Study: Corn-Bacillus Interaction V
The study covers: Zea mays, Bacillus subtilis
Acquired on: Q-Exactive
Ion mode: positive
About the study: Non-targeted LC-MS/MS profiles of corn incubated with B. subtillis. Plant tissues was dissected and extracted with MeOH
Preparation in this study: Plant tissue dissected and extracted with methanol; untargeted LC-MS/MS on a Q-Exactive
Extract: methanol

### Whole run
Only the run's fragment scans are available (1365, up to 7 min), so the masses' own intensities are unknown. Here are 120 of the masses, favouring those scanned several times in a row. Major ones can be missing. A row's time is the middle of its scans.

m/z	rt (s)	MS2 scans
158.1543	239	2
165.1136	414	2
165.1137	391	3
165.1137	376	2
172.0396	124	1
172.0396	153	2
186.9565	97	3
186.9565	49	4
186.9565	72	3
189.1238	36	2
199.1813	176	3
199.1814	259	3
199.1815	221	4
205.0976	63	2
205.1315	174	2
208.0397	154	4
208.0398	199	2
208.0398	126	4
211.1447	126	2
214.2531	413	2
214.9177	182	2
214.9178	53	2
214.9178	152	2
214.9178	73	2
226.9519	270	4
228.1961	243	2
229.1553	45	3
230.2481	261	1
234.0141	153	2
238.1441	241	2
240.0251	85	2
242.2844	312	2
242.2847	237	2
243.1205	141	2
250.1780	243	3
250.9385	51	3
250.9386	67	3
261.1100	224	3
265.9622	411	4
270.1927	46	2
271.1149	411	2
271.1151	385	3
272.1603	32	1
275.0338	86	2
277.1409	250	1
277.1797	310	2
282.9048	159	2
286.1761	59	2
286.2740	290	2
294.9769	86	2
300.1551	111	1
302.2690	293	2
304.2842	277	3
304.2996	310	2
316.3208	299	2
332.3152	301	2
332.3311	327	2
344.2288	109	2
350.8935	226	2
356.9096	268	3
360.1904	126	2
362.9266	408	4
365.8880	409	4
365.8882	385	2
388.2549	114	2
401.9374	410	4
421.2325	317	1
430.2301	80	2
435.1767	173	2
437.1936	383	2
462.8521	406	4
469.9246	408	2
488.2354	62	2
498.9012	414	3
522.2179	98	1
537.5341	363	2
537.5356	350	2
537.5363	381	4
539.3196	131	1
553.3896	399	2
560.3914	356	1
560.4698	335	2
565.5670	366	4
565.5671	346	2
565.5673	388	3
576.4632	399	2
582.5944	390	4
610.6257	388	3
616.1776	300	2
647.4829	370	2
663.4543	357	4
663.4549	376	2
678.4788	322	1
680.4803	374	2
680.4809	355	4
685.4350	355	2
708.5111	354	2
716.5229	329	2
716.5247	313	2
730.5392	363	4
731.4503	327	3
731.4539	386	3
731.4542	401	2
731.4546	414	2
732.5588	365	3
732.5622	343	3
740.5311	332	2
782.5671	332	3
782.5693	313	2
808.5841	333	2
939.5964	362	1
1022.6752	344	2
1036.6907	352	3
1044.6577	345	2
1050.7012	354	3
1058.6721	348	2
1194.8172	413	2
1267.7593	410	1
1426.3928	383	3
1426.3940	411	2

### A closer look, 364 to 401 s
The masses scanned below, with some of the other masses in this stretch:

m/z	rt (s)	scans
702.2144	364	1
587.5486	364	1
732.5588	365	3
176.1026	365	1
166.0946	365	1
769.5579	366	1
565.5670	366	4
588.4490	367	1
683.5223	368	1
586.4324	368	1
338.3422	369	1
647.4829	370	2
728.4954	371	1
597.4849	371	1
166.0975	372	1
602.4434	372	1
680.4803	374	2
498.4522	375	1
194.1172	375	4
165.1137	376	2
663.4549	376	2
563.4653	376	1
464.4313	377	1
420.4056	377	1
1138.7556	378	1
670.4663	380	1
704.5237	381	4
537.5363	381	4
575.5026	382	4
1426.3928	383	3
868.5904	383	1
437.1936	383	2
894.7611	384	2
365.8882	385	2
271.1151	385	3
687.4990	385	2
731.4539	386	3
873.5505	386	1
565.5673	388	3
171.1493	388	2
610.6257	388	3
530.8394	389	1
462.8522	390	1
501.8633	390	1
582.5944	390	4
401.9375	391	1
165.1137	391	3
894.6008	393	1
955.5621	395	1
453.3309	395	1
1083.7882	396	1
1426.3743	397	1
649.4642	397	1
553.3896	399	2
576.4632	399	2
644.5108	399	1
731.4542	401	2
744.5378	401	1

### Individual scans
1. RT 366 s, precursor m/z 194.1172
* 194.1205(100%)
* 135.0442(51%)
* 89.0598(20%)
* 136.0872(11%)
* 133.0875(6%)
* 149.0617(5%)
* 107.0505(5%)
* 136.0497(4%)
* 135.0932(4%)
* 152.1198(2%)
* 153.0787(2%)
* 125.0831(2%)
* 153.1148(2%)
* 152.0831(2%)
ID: Neutral losses: C3H9N to 135.0442. Small ions: 136.0872 C7H10N3+, 89.0598 C4H9O2+. Formula: undetermined. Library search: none.

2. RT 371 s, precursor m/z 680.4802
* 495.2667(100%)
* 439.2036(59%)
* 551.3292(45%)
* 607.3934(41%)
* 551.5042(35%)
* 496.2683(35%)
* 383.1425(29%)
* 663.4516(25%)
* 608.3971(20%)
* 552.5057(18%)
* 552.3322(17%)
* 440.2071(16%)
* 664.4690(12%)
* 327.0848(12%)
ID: [M+NH4]+ of C42H63O4P, probably Tris(2,4-di-tert-butylphenyl)phosphate, CC(C)(C)c1ccc(OP(=O)(Oc2ccc(C(C)(C)C)cc2C(C)(C)C)Oc2ccc(C(C)(C)C)cc2C(C)(C)C)c(C(C)(C)C)c1.
Assigned peaks:
607.3934 C38H56O4P+ loss of C4H11N
551.3292 C34H48O4P+ loss of C8H19N
495.2667 C30H40O4P+ loss of C12H27N
439.2036 C26H32O4P+
Candidates for C42H63O4P [M+NH4]+, with the chance of each:
Tris(2,4-di-tert-butylphenyl)phosphate, CC(C)(C)c1ccc(OP(=O)(Oc2ccc(C(C)(C)C)cc2C(C)(C)C)Oc2ccc(C(C)(C)C)cc2C(C)(C)C)c(C(C)(C)C)c1, p=0.82
other, p=0.18

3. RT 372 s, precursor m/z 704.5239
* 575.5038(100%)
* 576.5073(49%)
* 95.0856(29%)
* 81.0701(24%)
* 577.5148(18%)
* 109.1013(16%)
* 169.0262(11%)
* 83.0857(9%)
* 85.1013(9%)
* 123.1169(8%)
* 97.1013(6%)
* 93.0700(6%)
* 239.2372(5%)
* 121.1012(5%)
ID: C38H75NO8P+; most likely C38H71O8P as [M+NH4]+. No structure assigned.
Assigned peaks:
575.5038 C37H67O4+
239.2372 C16H31O+
169.0262 C4H10O5P+
123.1169 C9H15+
121.1012 C9H13+
109.1013 C8H13+
97.1013 C7H13+
95.0856 C7H11+
93.0700 C7H9+
85.1013 C6H13+
83.0857 C6H11+
81.0701 C6H9+

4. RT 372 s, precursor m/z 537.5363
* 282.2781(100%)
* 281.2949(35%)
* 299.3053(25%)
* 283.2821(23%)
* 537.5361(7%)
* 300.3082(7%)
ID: Composition C34H69N2O2+; not identified further.

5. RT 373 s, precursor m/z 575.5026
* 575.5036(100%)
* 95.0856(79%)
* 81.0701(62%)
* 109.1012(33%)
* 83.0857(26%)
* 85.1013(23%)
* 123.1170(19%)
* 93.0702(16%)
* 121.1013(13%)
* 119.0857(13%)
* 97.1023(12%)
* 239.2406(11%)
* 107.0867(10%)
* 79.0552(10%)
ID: Best ion formula, uncertain: C37H67O4+. This spectrum alone may not be enough to confirm it.
Assigned peaks:
575.5036 precursor
123.1170 C9H15+
121.1013 C9H13+
119.0857 C9H11+
109.1012 C8H13+
95.0856 C7H11+
93.0702 C7H9+
85.1013 C6H13+
83.0857 C6H11+
81.0701 C6H9+
79.0552 C6H7+

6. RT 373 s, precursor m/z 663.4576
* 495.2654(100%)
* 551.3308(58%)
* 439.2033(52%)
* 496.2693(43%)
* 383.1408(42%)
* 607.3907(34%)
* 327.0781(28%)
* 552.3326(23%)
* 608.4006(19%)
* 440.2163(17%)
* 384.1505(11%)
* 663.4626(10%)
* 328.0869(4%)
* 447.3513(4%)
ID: Appears at about the same time as scan 2, and together they fit one molecule, C42H63O4P, as [M+NH4]+ there and [M+H]+ here. [M+H]+ of C42H63O4P, probably Tris(2,4-di-tert-butylphenyl)phosphate, CC(C)(C)c1ccc(OP(=O)(Oc2ccc(C(C)(C)C)cc2C(C)(C)C)Oc2ccc(C(C)(C)C)cc2C(C)(C)C)c(C(C)(C)C)c1.
Assigned peaks:
608.4006 C38H57O4P+•
607.3907 C38H56O4P+ loss of C4H8
495.2654 C30H40O4P+ loss of C12H24
439.2033 C26H32O4P+
383.1408 C22H24O4P+
327.0781 C18H16O4P+
Candidates for C42H63O4P [M+H]+, with the chance of each:
Tris(2,4-di-tert-butylphenyl)phosphate, CC(C)(C)c1ccc(OP(=O)(Oc2ccc(C(C)(C)C)cc2C(C)(C)C)Oc2ccc(C(C)(C)C)cc2C(C)(C)C)c(C(C)(C)C)c1, p=0.82
other, p=0.18

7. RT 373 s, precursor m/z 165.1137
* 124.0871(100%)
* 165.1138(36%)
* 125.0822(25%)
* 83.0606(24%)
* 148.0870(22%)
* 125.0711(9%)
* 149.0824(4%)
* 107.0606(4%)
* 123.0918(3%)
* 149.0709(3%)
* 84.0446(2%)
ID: Composition C8H13N4+; not identified further.
Assigned peaks:
165.1138 precursor
149.0824 C7H9N4+ loss of CH4
148.0870 C8H10N3+ loss of NH3
125.0822 C5H9N4+ loss of C3H4
124.0871 C6H10N3+ loss of C2H3N
83.0606 C4H7N2+ loss of C4H6N2

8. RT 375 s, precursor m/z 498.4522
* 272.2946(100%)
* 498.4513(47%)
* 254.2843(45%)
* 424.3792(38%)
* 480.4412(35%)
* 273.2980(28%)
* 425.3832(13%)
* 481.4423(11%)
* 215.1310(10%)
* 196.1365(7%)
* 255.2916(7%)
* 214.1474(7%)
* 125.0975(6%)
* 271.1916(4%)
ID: Composition C30H60NO4+; not identified further.
Assigned peaks:
498.4513 precursor
480.4412 C30H58NO3+ loss of H2O
424.3792 C26H50NO3+ loss of C4H10O
272.2946 C17H38NO+
254.2843 C17H36N+

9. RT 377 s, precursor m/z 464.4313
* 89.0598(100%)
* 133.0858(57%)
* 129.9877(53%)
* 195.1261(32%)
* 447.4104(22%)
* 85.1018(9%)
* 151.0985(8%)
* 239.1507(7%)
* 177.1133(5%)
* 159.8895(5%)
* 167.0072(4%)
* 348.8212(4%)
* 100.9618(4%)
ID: [M+NH4]+ of C26H54O5; a weak lead is 2-[2-[2-(2-octadecoxyethoxy)ethoxy]ethoxy]ethanol, CCCCCCCCCCCCCCCCCCOCCOCCOCCOCCO or something close to it. Class: Organooxygen compounds.
Assigned peaks:
85.1018 C6H13+

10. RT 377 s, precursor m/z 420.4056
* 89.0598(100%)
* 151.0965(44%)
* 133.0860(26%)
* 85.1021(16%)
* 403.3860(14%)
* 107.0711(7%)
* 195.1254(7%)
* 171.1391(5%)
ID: [M+NH4]+ of C24H50O4; a weak lead is 2-[2-(2-octadecoxyethoxy)ethoxy]ethanol, CCCCCCCCCCCCCCCCCCOCCOCCOCCO or something close to it.
Assigned peaks:
151.0965 C6H15O4+
107.0711 C4H11O3+
85.1021 C6H13+

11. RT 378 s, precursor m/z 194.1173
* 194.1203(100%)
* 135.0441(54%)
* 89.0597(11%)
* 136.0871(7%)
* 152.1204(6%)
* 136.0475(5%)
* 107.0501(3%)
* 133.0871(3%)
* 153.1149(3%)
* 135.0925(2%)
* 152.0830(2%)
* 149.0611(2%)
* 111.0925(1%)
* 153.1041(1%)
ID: Neutral losses: C3H9N to 135.0441. Small ions: 136.0871 C7H10N3+, 89.0597 C4H9O2+. Candidate ion formulas, none certain: C11H16NO2+ 0.23. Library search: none.

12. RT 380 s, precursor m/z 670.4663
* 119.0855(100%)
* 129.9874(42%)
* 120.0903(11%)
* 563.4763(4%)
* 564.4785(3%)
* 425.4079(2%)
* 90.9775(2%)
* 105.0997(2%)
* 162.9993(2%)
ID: Best ion formula, uncertain: C38H65NNaO7+. Another ion of the same compound would help confirm this.
Assigned peaks:
119.0855 C9H11+

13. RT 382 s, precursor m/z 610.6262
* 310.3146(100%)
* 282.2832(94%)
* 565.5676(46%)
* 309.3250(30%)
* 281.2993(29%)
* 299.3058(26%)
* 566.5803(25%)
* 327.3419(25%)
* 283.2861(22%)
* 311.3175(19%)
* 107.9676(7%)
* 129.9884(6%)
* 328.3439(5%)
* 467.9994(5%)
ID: Best ion formula, uncertain: C38H80N3O2+. Another ion of the same compound would help confirm this. Some main peaks are unassigned, so the spectrum may be mixed.

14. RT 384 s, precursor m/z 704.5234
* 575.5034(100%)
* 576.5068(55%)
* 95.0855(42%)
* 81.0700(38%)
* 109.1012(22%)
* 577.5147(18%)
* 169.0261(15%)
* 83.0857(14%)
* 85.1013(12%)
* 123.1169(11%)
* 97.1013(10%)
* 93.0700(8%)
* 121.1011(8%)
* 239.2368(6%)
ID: C38H75NO8P+; most likely C38H71O8P as [M+NH4]+. No structure assigned.
Assigned peaks:
575.5034 C37H67O4+
239.2368 C16H31O+
169.0261 C4H10O5P+
123.1169 C9H15+
121.1011 C9H13+
109.1012 C8H13+
97.1013 C7H13+
95.0855 C7H11+
93.0700 C7H9+
85.1013 C6H13+
83.0857 C6H11+
81.0700 C6H9+

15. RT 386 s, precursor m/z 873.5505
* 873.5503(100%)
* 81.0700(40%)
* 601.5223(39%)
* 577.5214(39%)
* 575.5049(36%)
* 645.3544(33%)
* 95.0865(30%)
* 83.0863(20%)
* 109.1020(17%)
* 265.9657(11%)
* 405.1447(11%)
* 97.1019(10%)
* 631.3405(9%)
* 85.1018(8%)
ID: A weak lead: PI 37:4, C46H81O13P, [M+H]+.

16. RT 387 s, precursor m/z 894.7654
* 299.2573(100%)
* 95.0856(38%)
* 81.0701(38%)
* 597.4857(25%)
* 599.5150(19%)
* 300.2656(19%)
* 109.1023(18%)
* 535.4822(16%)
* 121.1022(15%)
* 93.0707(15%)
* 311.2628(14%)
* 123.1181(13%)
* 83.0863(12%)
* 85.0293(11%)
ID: Small ions: 95.0856 C7H11+, 81.0701 C6H9+. Formula: undetermined. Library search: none.

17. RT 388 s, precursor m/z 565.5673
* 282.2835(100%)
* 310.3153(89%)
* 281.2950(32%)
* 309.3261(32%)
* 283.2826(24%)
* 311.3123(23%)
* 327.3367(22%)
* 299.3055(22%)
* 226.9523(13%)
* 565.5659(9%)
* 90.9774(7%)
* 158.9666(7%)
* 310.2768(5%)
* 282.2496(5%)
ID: Composition C36H73N2O2+; not identified further. This scan alone may not settle the call. Some main peaks are unassigned, so the spectrum may be mixed.

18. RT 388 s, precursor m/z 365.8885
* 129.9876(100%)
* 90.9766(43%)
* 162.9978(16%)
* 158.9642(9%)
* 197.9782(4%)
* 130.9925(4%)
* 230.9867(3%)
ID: Reads as inorganic or metal-containing ion.

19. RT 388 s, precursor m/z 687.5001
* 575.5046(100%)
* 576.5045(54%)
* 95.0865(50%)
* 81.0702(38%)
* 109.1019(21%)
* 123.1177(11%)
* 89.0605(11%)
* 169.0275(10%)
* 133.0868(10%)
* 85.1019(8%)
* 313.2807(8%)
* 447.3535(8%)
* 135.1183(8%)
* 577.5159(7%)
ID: C38H72O8P+; most likely C38H71O8P as [M+H]+. No structure assigned.
Assigned peaks:
575.5046 C37H67O4+ loss of CH5O4P
123.1177 C9H15+
109.1019 C8H13+
95.0865 C7H11+
85.1019 C6H13+
81.0702 C6H9+
Candidates for C38H71O8P [M+H]+, with the chance of each:
CCCCCC=CCC=CCCCCCCCC(=O)OC(COC(=O)CCCCCCCCCCCCCCC)COP(=O)(O)OC, p=0.21
CCCCCCCC=CCCCCCCCC(=O)OCC(COP(=O)(O)OC)OC(=O)CCCCCCCC=CCCCCCCC, p=0.05
other, p=0.74

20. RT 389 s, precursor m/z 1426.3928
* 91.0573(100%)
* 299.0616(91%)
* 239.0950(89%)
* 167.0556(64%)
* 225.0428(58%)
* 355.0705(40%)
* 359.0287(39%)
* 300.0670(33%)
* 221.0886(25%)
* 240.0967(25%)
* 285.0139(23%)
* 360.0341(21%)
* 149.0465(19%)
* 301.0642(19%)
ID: Reads as siloxane background ion.

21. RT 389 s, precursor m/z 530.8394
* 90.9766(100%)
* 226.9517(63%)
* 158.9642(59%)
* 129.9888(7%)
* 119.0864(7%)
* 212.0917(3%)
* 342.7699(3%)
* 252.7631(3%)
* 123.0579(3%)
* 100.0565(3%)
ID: Probably not a sample metabolite as such: salt cluster ion, C5H9O12Cl2Na7K+.

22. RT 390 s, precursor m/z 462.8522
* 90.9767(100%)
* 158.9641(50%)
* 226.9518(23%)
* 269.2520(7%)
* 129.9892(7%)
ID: Probably not a sample metabolite as such: salt cluster ion, C4H8O10Cl2Na6K+.

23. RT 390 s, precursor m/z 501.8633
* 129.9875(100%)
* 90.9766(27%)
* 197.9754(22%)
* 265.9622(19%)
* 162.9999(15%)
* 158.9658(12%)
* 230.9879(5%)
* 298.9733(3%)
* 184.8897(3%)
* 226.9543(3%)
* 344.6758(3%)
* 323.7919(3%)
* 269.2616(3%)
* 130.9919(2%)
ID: Reads as inorganic or metal-containing ion.

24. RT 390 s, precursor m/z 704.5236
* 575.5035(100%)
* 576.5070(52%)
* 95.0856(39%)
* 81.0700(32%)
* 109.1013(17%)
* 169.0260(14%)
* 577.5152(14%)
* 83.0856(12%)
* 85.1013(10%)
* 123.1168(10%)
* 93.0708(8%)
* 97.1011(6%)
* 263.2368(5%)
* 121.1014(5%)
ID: C38H75NO8P+; most likely C38H71O8P as [M+NH4]+. No structure assigned. Class: Glycerophospholipids.
Assigned peaks:
575.5035 C37H67O4+
263.2368 C18H31O+
169.0260 C4H10O5P+
123.1168 C9H15+
121.1014 C9H13+
109.1013 C8H13+
97.1011 C7H13+
95.0856 C7H11+
93.0708 C7H9+
85.1013 C6H13+
83.0856 C6H11+
81.0700 C6H9+

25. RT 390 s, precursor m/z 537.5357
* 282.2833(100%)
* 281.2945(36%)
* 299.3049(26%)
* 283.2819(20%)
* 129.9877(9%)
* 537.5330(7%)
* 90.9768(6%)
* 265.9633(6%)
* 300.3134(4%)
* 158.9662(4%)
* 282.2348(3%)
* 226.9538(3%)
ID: Best ion formula, uncertain: C34H69N2O2+. This spectrum alone may not be enough to confirm it. Some main peaks are unassigned, so the spectrum may be mixed.

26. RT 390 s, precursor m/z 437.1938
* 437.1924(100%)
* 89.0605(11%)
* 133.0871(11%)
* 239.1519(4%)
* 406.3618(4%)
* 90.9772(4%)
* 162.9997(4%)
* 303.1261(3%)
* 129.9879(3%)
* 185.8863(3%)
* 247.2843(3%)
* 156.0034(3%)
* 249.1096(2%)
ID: Best ion formula, uncertain: C24H30NaO6+. This spectrum alone may not be enough to confirm it.

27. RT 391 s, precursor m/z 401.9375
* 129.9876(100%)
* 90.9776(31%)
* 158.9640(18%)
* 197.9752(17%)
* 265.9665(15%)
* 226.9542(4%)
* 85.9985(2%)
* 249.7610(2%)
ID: Reads as inorganic or metal-containing ion.

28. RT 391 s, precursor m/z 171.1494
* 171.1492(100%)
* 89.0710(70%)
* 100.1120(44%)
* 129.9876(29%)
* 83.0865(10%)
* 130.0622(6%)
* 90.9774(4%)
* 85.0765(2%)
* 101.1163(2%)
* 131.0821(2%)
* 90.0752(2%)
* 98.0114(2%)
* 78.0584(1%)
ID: C9H19N2O+; most likely C9H18N2O as [M+H]+. No structure assigned. This scan alone may not settle the call.
Assigned peaks:
171.1492 precursor
100.1120 C6H14N+ loss of C3H5NO
89.0710 C3H9N2O+ loss of C6H10
83.0865 C6H11+ loss of C3H8N2O

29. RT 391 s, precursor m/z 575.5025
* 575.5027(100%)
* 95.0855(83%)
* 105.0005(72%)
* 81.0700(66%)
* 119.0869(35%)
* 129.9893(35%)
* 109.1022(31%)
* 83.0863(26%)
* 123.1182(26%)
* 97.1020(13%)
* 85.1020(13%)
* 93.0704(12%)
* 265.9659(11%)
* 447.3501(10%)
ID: Best ion formula, uncertain: C37H67O4+. This spectrum alone may not be enough to confirm it.
Assigned peaks:
575.5027 precursor
97.1020 C7H13+
95.0855 C7H11+
93.0704 C7H9+
85.1020 C6H13+
83.0863 C6H11+
81.0700 C6H9+

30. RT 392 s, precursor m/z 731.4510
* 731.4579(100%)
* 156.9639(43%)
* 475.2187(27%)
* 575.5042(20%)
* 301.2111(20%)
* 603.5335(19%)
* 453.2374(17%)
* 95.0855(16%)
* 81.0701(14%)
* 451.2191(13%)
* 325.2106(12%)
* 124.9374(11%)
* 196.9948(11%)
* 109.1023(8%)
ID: Small ions: 95.0855 C7H11+, 81.0701 C6H9+. Formula: undetermined. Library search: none.

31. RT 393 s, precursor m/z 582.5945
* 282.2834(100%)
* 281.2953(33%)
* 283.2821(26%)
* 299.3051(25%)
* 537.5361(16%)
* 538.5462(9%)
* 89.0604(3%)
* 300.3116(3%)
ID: Best ion formula, uncertain: C36H76N3O2+. Some main peaks are unassigned, so the spectrum may be mixed.

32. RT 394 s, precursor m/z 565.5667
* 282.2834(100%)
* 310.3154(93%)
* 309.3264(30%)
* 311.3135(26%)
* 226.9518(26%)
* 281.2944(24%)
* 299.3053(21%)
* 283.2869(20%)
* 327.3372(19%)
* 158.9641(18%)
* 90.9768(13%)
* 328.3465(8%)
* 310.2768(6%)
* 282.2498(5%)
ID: Composition C36H73N2O2+; not identified further. This scan alone may not settle the call. Some main peaks are unassigned, so the spectrum may be mixed.

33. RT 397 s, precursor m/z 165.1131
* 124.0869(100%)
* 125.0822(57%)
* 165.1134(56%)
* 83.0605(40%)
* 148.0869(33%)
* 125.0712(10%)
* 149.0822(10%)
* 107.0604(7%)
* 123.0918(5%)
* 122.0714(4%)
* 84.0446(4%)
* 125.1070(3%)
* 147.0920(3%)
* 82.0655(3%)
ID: Composition C8H13N4+; not identified further.
Assigned peaks:
165.1134 precursor
149.0822 C7H9N4+ loss of CH4
148.0869 C8H10N3+ loss of NH3
125.0822 C5H9N4+ loss of C3H4
124.0869 C6H10N3+ loss of C2H3N
123.0918 C7H11N2+ loss of CH2N2
122.0714 C6H8N3+ loss of C2H5N
107.0604 C6H7N2+ loss of C2H6N2
83.0605 C4H7N2+ loss of C4H6N2

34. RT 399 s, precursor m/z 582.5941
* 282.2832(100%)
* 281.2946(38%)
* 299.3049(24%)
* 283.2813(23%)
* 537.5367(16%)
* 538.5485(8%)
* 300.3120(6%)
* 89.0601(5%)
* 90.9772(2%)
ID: Best ion formula, uncertain: C36H76N3O2+. Some main peaks are unassigned, so the spectrum may be mixed.

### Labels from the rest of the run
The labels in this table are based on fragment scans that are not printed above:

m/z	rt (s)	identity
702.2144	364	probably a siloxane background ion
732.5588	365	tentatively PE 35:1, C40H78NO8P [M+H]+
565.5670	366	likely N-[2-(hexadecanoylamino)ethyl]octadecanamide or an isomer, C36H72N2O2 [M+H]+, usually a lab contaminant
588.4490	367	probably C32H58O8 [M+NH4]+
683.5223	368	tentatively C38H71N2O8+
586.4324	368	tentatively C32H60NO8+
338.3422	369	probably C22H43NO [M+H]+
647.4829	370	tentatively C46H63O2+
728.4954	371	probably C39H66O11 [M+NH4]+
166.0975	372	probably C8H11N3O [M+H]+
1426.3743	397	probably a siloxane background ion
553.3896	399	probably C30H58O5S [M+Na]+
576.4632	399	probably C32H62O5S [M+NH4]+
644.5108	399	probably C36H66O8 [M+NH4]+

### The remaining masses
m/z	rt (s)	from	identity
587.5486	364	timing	probably [M+Na]+ of the molecule that gives 565.5670 (likely N-[2-(hexadecanoylamino)ethyl]octadecanamide or an isomer), usually a lab contaminant
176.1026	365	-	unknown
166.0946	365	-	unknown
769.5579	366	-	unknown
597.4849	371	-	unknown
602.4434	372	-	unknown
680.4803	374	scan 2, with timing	probably [M+NH4]+ of the molecule that gives 663.4549 (likely Tris(2,4-di-tert-butylphenyl)phosphate), usually a lab contaminant
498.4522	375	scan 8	C30H60NO4+
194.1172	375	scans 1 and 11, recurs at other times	unknown (perhaps background, or a peak's tail)
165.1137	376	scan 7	C8H13N4+
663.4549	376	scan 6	likely Tris(2,4-di-tert-butylphenyl)phosphate, C42H63O4P [M+H]+, usually a lab contaminant
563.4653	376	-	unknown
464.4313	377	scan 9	tentatively 2-[2-[2-(2-octadecoxyethoxy)ethoxy]ethoxy]ethanol or an isomer, C26H54O5 [M+NH4]+, usually a lab contaminant
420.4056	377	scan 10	tentatively 2-[2-(2-octadecoxyethoxy)ethoxy]ethanol or an isomer, C24H50O4 [M+NH4]+, usually a lab contaminant
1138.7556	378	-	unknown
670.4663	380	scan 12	tentatively C38H65NNaO7+
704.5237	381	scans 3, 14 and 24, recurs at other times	probably C38H71O8P [M+NH4]+ (perhaps background, or a peak's tail)
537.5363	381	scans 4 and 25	probably C34H69N2O2+
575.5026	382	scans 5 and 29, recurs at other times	tentatively C37H67O4+ (perhaps background, or a peak's tail)
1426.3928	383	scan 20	probably a siloxane background ion
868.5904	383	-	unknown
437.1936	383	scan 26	tentatively C24H30NaO6+
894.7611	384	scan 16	unknown
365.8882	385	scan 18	probably an inorganic or metal-containing ion
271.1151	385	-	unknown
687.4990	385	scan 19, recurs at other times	probably C38H71O8P [M+H]+ (perhaps background, or a peak's tail)
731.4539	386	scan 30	unknown
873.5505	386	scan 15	tentatively PI 37:4, C46H81O13P [M+H]+
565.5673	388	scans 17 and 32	probably C36H73N2O2+ (the spectrum may be mixed)
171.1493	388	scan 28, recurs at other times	probably C9H18N2O [M+H]+ (perhaps background, or a peak's tail)
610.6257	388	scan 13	tentatively C38H80N3O2+ (the spectrum may be mixed)
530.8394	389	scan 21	probably a salt cluster ion
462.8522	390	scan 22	probably a salt cluster ion
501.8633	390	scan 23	probably an inorganic or metal-containing ion
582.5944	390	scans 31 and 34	tentatively C36H76N3O2+ (the spectrum may be mixed)
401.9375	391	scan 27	probably an inorganic or metal-containing ion
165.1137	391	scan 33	C8H13N4+
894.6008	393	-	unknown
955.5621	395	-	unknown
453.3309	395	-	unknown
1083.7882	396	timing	probably [2M+Na]+ of the molecule that gives 553.3896 (C30H58O5S)
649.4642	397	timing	probably [M+Na]+ of the molecule that gives 644.5108 (C36H66O8)
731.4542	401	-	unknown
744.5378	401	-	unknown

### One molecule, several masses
- At 366 s, 2 masses probably come from one molecule, likely N-[2-(hexadecanoylamino)ethyl]octadecanamide or an isomer (C36H72N2O2), usually a lab contaminant: 565.5670 [M+H]+ and 587.5486 [M+Na]+.
- At 376 s, 2 masses probably come from one molecule, likely Tris(2,4-di-tert-butylphenyl)phosphate (C42H63O4P), usually a lab contaminant: 663.4549 [M+H]+ and 680.4803 [M+NH4]+.
- At 399 s, 2 masses probably come from one molecule, C30H58O5S: 553.3896 [M+Na]+ and 1083.7882 [2M+Na]+.
- At 399 s, 2 masses probably come from one molecule, C36H66O8: 644.5108 [M+NH4]+ and 649.4642 [M+Na]+.